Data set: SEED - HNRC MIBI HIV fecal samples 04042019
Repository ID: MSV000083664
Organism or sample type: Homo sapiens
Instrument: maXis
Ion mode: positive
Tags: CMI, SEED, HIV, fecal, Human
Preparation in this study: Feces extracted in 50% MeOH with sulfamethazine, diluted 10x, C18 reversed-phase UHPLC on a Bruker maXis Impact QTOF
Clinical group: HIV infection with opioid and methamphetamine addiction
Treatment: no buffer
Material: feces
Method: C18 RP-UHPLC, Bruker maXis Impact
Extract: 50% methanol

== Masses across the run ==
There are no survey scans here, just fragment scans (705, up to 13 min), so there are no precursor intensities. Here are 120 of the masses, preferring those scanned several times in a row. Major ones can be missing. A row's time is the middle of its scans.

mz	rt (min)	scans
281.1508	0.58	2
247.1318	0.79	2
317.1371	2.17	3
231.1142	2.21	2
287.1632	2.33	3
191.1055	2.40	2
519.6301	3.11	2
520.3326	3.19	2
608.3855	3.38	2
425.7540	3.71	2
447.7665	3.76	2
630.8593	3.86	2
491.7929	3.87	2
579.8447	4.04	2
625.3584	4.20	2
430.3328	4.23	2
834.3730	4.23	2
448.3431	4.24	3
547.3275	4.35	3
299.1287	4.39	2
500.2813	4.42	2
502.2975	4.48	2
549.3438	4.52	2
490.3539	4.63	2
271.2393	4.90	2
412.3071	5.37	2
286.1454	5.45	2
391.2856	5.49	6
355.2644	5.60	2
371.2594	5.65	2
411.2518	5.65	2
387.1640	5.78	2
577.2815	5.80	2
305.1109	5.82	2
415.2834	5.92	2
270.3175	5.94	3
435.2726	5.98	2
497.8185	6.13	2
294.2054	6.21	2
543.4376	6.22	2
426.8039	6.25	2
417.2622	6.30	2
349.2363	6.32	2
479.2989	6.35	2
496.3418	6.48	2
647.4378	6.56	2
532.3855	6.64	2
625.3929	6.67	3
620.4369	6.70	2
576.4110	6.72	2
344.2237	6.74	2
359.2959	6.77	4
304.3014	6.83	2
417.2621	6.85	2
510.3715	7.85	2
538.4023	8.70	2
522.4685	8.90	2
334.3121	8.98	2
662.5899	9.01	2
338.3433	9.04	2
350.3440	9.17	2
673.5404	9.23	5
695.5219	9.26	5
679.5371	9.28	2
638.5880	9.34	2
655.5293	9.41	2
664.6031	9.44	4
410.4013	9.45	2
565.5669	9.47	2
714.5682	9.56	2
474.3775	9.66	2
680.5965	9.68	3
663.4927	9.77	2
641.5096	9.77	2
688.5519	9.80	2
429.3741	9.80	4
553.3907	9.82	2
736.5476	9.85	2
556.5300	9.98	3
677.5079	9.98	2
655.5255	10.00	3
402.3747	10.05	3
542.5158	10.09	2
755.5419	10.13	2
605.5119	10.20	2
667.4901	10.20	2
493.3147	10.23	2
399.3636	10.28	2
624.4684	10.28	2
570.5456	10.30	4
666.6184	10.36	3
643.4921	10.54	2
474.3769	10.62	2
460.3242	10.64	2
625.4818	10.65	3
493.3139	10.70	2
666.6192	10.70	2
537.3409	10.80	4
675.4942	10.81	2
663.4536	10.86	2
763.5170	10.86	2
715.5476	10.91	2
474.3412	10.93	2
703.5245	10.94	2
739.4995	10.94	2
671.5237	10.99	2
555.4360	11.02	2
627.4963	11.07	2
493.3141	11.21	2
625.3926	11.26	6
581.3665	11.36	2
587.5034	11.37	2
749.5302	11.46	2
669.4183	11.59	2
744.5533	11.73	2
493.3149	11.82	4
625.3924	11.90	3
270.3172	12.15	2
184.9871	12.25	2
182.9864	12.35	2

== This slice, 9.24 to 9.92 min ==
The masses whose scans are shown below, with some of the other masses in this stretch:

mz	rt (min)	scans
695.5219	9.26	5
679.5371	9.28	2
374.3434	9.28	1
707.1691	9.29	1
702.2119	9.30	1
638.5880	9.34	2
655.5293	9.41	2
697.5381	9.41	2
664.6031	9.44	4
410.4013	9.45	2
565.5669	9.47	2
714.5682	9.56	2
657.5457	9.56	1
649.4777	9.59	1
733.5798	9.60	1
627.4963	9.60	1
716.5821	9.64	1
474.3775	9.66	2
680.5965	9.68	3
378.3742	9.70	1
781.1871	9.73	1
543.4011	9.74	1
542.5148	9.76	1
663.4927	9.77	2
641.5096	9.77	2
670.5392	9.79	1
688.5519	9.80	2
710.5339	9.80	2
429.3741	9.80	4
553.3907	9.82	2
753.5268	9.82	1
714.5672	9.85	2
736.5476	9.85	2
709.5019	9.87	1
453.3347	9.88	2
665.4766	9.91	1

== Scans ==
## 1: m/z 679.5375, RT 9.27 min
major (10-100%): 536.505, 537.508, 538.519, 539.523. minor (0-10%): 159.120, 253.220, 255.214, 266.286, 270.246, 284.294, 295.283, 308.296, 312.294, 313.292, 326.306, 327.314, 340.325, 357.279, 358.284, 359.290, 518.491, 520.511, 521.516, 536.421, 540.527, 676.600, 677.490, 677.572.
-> Lipid PE-Cer 34:0;O3 (C36H75N2O7P, [M+H]+); chains and positions are not fixed.
Peak formulas, by exact mass: 312.294 = C19H38NO2+ | 326.306 = C20H40NO2+ | 520.511 = C34H66NO2+

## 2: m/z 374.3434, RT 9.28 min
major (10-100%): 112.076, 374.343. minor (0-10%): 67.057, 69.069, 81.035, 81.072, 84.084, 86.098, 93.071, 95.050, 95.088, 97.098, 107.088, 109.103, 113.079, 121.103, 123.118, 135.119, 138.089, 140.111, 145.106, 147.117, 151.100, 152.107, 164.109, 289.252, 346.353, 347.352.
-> Tentative composition C25H44NO+.
Peak formulas, by exact mass: 69.069 = C5H9+ | 81.035 = C5H5O+ | 81.072 = C6H9+ | 86.098 = C5H12N+ | 93.071 = C7H9+ | 95.050 = C6H7O+ | 109.103 = C8H13+ | 112.076 = C6H10NO+ | 121.103 = C9H13+ | 123.118 = C9H15+ | 135.119 = C10H15+ | 147.117 = C11H15+ | 164.109 = C10H14NO+ | 374.343 = C25H44NO+ (precursor)

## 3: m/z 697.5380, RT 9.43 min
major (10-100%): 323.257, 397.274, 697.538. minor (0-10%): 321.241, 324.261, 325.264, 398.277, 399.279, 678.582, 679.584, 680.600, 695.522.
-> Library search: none. Ranked ion formulas (unconfirmed): C39H73N2O8+ 0.10.

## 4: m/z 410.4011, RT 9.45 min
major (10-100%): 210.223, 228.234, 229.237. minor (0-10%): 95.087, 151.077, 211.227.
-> Composition C26H52NO2+; not identified further. Class: Fatty Acyls.
Peak formulas, by exact mass: 210.223 = C14H28N+ | 228.234 = C14H30NO+

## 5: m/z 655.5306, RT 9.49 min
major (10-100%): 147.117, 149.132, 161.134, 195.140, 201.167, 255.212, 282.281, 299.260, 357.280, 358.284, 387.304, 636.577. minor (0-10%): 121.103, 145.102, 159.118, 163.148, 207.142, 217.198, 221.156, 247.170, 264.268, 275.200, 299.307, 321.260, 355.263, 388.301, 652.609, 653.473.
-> Tentative composition C42H71O5+.
Chance of each structure for C42H70O5 [M+H]+: CCCCCC=CCC=CCCCCCCCC(=O)OC1CCC2(C)C(CCC3C2CC(O)C2(C)C(C(C)CCC(=O)O)CCC32)C1: 0.45 | something else: 0.55
Peak formulas, by exact mass: 121.103 = C9H13+ | 145.102 = C11H13+ | 147.117 = C11H15+ | 159.118 = C12H15+ | 161.134 = C12H17+ | 163.148 = C12H19+ | 195.140 = C12H19O2+ | 201.167 = C15H21+ | 217.198 = C16H25+ | 221.156 = C14H21O2+ | 247.170 = C16H23O2+ | 255.212 = C19H27+ | 299.260 = C18H35O3+ | 321.260 = C24H33+ | 357.280 = C24H37O2+

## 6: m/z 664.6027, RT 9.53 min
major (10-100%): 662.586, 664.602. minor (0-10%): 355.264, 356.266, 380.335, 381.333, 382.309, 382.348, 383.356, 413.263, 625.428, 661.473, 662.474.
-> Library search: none. Ranked ion formulas (unconfirmed): C40H78N3O4+ 0.14.

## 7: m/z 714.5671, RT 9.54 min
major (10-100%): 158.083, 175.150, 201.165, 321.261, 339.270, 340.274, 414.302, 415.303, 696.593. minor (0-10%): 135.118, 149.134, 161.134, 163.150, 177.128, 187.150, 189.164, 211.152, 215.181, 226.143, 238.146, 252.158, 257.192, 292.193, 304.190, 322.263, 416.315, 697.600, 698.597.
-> C44H76NO6+; most likely C44H75NO6 as [M+H]+. No structure assigned. Class: Steroids and steroid derivatives.
Chance of each structure for C44H75NO6 [M+H]+: CCCCCCCCC=CCCCCCCCC(=O)OC1CCC2(C)C(CCC3C2CC(O)C2(C)C(C(C)CCC(=O)NCC(=O)O)CCC32)C1 (in silico): 0.14 | something else: 0.86
Peak formulas, by exact mass: 135.118 = C10H15+ | 149.134 = C11H17+ | 158.083 = C7H12NO3+ | 161.134 = C12H17+ | 163.150 = C12H19+ | 175.150 = C13H19+ | 187.150 = C14H19+ | 201.165 = C15H21+ | 215.181 = C16H23+ | 238.146 = C13H20NO3+ | 292.193 = C17H26NO3+ | 321.261 = C24H33+ | 339.270 = C24H35O+

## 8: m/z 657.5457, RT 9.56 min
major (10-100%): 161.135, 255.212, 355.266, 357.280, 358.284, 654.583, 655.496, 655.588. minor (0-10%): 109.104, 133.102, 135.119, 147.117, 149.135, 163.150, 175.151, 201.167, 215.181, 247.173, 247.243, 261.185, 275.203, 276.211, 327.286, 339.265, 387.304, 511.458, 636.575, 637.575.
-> Tentative composition C42H73O5+. Some main peaks are unassigned, so the spectrum may be mixed.

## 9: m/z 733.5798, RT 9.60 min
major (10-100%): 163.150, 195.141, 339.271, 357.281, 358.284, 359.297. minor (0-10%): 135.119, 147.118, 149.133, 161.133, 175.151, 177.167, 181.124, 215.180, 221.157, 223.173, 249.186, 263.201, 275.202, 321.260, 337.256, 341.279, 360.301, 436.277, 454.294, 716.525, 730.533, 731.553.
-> Tentative composition C48H77O5+.
Chance of each structure: CCC=CCC=CCC=CCC=CCC=CCCCCCCCC(=O)OC1CCC2(C)C(CCC3C2CC(O)C2(C)C(C(C)CCC(=O)O)CCC32)C1 as [M+H]+: 0.09 | CC(CCC(=O)O)C1CCC2C3CCC4CC(OC(=O)CCC(C)C5CCC6C7CCC8CC(O)CCC8(C)C7CC(O)C56C)CCC4(C)C3CCC12C as [M+H-H2O]+: 0.08 | CC(CCC(=O)OC1CCC2(C)C(C1)CC(O)C1C2CCC2(C)C(C(C)CCC(=O)O)CCC12)C1CCC2C3C(O)CC4CCCCC4(C)C3CCC12C as [M+H-H2O]+: 0.05 | CC(CCC(=O)OC1CCC2(C)C(CCC3C2CC(O)C2(C)C(C(C)CCC(=O)O)CCC32)C1)C1CCC2C3CCC4CC(O)CCC4(C)C3CCC12C as [M+H-H2O]+: 0.05 | CC(CCC(=O)OC1CCC2(C)C(C1)CC(O)C1C2CCC2(C)C(C(C)CCC(=O)O)CCC12)C1CCC2C3CCC4CC(O)CCC4(C)C3CCC12C as [M+H-H2O]+ (in silico): 0.04 | something else: 0.69
Peak formulas, by exact mass: 135.119 = C10H15+ | 147.118 = C11H15+ | 149.133 = C11H17+ | 161.133 = C12H17+ | 163.150 = C12H19+ | 175.151 = C13H19+ | 177.167 = C13H21+ | 181.124 = C11H17O2+ | 195.141 = C12H19O2+ | 215.180 = C16H23+ | 221.157 = C14H21O2+ | 249.186 = C16H25O2+ | 263.201 = C17H27O2+ | 275.202 = C18H27O2+ | 321.260 = C24H33+ | 337.256 = C24H33O+ | 339.271 = C24H35O+ | 357.281 = C24H37O2+ | 359.297 = C24H39O2+

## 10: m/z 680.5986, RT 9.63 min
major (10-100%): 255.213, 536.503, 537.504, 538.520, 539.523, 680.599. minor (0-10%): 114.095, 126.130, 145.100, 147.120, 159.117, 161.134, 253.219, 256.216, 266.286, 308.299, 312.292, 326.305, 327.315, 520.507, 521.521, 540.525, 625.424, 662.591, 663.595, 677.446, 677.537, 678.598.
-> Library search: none. Ranked ion formulas (unconfirmed): C40H78N3O5+ 0.22.

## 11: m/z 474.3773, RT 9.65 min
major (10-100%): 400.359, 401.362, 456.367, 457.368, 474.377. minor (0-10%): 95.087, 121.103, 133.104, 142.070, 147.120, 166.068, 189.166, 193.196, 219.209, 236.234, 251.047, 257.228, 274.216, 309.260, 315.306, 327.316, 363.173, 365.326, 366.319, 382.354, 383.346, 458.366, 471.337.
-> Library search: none. No confident formula. Precursor loses H2O to 456.367. Small ions: 121.103 C9H13+.

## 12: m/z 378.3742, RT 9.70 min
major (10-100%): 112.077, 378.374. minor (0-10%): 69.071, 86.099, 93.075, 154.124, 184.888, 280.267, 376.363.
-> A weak lead: FA 20:1 amide of piperidine, C25H47NO, [M+H]+.
Peak formulas, by exact mass: 69.071 = C5H9+ | 112.077 = C6H10NO+ | 154.124 = C9H16NO+ | 280.267 = C18H34NO+ | 378.374 = C25H48NO+ (precursor)

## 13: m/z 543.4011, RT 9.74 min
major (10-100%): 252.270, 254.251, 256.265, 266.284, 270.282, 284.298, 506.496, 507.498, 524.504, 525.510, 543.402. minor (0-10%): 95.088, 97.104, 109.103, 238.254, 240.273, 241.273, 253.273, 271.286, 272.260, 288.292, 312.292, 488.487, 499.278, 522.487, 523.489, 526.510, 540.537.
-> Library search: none. No confident formula. Small ions: 109.103 C8H13+, 95.088 C7H11+.

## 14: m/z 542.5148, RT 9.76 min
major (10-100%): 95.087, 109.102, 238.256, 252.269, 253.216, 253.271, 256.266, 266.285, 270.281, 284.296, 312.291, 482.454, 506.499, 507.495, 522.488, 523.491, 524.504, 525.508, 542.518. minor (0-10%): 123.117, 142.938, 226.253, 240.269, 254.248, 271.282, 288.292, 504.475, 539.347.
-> Composition C33H68NO4+; not identified further. Class: Sphingolipids.
Peak formulas, by exact mass: 95.087 = C7H11+ | 109.102 = C8H13+ | 123.117 = C9H15+ | 238.256 = C16H32N+ | 240.269 = C16H34N+ | 252.269 = C17H34N+ | 254.248 = C16H32NO+ | 256.266 = C16H34NO+ | 266.285 = C18H36N+ | 270.281 = C17H36NO+ | 284.296 = C18H38NO+ | 288.292 = C17H38NO2+ | 312.291 = C19H38NO2+ | 506.499 = C33H64NO2+ | 542.518 = C33H68NO4+ (precursor)

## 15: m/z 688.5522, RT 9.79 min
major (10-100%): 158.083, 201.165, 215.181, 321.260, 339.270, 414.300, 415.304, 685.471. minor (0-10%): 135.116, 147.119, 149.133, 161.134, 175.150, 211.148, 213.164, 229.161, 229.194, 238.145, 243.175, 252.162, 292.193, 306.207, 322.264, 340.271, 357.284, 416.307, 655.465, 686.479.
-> C42H74NO6+; most likely C42H73NO6 as [M+H]+. No structure assigned. Class: Steroids and steroid derivatives.
Chance of each structure for C42H73NO6 [M+H]+: CCCCCCCCCCCCCCCC(=O)OC1CCC2(C)C(CCC3C2CC(O)C2(C)C(C(C)CCC(=O)NCC(=O)O)CCC32)C1: 0.45 | something else: 0.55
Peak formulas, by exact mass: 147.119 = C11H15+ | 149.133 = C11H17+ | 158.083 = C7H12NO3+ | 161.134 = C12H17+ | 175.150 = C13H19+ | 201.165 = C15H21+ | 215.181 = C16H23+ | 252.162 = C14H22NO3+ | 321.260 = C24H33+ | 339.270 = C24H35O+

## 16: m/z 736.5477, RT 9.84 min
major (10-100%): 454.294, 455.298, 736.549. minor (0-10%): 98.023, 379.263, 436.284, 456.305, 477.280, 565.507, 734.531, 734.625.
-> C44H75NNaO6+; most likely C44H75NO6 as [M+Na]+. No structure assigned. Class: Steroids and steroid derivatives.
Chance of each structure for C44H75NO6 [M+Na]+: CCCCCCCCC=CCCCCCCCC(=O)OC1CCC2(C)C(CCC3C2CC(O)C2(C)C(C(C)CCC(=O)NCC(=O)O)CCC32)C1 (in silico): 0.08 | CCCCCCCCC=CCCCCCCCC(=O)OC1CC2C(CCC3CC(O)CCC32C)C2CCC(C(C)CCC(=O)NCC(=O)O)C12C (in silico): 0.05 | CCCCCCCCC=CCCCCCCCC(=O)OC1CC2CC(O)CCC2(C)C2CCC3(C)C(C(C)CCC(=O)NCC(=O)O)CCC3C12 (in silico): 0.03 | something else: 0.84
Peak formulas, by exact mass: 454.294 = C26H41NNaO4+ | 736.549 = C44H75NNaO6+ (precursor)

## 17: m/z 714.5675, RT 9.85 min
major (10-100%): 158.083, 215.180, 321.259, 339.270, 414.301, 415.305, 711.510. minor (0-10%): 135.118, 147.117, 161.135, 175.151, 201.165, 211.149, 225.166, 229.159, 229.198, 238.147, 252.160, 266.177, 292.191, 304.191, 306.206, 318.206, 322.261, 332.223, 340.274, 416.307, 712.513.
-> Comes out with scan 16, and the two masses fit one molecule, C44H75NO6, as [M+Na]+ there and [M+H]+ here. So this ion is probably C44H76NO6+.
Chance of each structure for C44H75NO6 [M+H]+: CCCCCCCCC=CCCCCCCCC(=O)OC1CCC2(C)C(CCC3C2CC(O)C2(C)C(C(C)CCC(=O)NCC(=O)O)CCC32)C1 (in silico): 0.14 | something else: 0.86
Peak formulas, by exact mass: 158.083 = C7H12NO3+ | 201.165 = C15H21+ | 215.180 = C16H23+ | 229.159 = C16H21O+ | 321.259 = C24H33+ | 339.270 = C24H35O+

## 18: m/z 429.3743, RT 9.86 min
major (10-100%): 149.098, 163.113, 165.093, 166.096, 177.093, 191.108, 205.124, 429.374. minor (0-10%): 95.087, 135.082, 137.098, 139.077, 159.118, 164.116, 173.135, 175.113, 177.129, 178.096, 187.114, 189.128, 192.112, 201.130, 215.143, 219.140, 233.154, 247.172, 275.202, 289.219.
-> Composition C29H49O2+; not identified further. Class: Prenol lipids.
Chance of each structure: Cc1c(C)c2c(c(C)c1O)C=CC(C)(CCCC(C)CCCC(C)CCCC(C)C)O2 as [M+H]+: 0.12 | Tocopherylquinone, CC1=C(C)C(=O)C(CCC(C)(O)CCCC(C)CCCC(C)CCCC(C)C)=C(C)C1=O as [M+H-H2O]+: 0.09 | Cc1c(C)c2c(c(C)c1O)CCC(C)(CCCC(C)CCCC(C)CCCC(C)(C)O)O2 as [M+H-H2O]+: 0.04 | 13-hydroxy-alpha-tocopherol, Cc1c(C)c2c(c(C)c1O)CCC(C)(CCCC(C)CCCC(C)CCCC(C)CO)O2 as [M+H-H2O]+: 0.03 | something else: 0.72
Peak formulas, by exact mass: 137.098 = C9H13O+ | 149.098 = C10H13O+ | 163.113 = C11H15O+ | 165.093 = C10H13O2+ | 175.113 = C12H15O+ | 177.093 = C11H13O2+ | 191.108 = C12H15O2+ | 205.124 = C13H17O2+ | 219.140 = C14H19O2+ | 429.374 = C29H49O2+ (precursor)

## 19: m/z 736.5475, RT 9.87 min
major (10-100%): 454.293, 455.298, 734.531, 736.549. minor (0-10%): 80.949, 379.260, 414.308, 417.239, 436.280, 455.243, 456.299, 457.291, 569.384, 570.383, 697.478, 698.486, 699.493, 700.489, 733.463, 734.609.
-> Tentative composition C44H75NNaO6+. This scan alone may not settle the call.

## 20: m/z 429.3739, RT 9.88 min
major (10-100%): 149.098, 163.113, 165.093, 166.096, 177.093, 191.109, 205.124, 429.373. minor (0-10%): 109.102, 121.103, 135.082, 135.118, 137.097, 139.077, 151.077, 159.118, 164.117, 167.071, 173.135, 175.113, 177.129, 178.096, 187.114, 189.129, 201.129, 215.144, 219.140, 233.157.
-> Composition C29H49O2+; not identified further. Class: Prenol lipids.
Chance of each structure for C29H48O2 [M+H]+: Cc1c(C)c2c(c(C)c1O)CCC(C)(C=CCC(C)CCCC(C)CCCC(C)C)O2: 0.26 | something else: 0.74
Peak formulas, by exact mass: 135.082 = C9H11O+ | 137.097 = C9H13O+ | 149.098 = C10H13O+ | 163.113 = C11H15O+ | 165.093 = C10H13O2+ | 175.113 = C12H15O+ | 177.093 = C11H13O2+ | 191.109 = C12H15O2+ | 201.129 = C14H17O+ | 205.124 = C13H17O2+ | 219.140 = C14H19O2+ | 233.157 = C15H21O2+ | 429.373 = C29H49O2+ (precursor)

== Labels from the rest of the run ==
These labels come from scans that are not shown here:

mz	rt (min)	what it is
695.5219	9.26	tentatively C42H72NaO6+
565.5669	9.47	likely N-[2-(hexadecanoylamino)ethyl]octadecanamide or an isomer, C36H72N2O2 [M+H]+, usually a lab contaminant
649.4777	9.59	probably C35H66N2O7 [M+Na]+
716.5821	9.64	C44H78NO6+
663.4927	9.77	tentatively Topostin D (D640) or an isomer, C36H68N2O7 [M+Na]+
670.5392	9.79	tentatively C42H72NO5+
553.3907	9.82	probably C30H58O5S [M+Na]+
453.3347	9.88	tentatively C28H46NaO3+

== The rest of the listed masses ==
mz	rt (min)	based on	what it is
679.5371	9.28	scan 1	PE-Cer 34:0;O3, C36H75N2O7P [M+H]+
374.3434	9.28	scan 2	tentatively C25H44NO+
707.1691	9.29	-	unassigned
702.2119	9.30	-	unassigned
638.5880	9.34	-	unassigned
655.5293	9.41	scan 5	tentatively C42H71O5+
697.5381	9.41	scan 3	unassigned
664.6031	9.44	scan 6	unassigned
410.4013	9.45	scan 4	C26H52NO2+
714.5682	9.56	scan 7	probably C44H75NO6 [M+H]+
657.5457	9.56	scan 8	tentatively C42H73O5+ (the spectrum may be mixed)
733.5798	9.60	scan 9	tentatively C48H77O5+
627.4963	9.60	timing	probably [M+H]+ of the molecule that gives 649.4777 (C35H66N2O7)
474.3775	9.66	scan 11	unassigned
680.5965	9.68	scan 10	unassigned
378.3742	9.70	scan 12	tentatively FA 20:1 amide of piperidine, C25H47NO [M+H]+, usually a lab contaminant
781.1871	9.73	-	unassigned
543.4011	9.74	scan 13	unassigned
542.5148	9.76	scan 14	C33H68NO4+
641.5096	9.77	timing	probably [M+H]+ of the molecule that gives 663.4927 (tentatively Topostin D (D640) or an isomer)
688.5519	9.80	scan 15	probably C42H73NO6 [M+H]+
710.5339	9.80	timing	probably [M+Na]+ of the molecule that gives 688.5519 (C42H73NO6)
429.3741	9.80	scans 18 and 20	C29H49O2+
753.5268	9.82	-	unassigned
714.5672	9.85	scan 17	probably C44H75NO6 [M+H]+
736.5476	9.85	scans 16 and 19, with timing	probably [M+Na]+ of the molecule that gives 714.5672 (C44H75NO6)
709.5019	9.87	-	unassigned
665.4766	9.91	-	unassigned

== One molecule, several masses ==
- At 9.59 min, 2 masses probably come from one molecule, C35H66N2O7: 649.4777 [M+Na]+ and 627.4963 [M+H]+.
- At 9.77 min, 2 masses probably come from one molecule, tentatively Topostin D (D640) or an isomer (C36H68N2O7): 663.4927 [M+Na]+ and 641.5096 [M+H]+.
- At 9.80 min, 2 masses probably come from one molecule, C42H73NO6: 688.5519 [M+H]+ and 710.5339 [M+Na]+.
- At 9.85 min, 2 masses probably come from one molecule, C44H75NO6: 714.5672 [M+H]+ and 736.5476 [M+Na]+.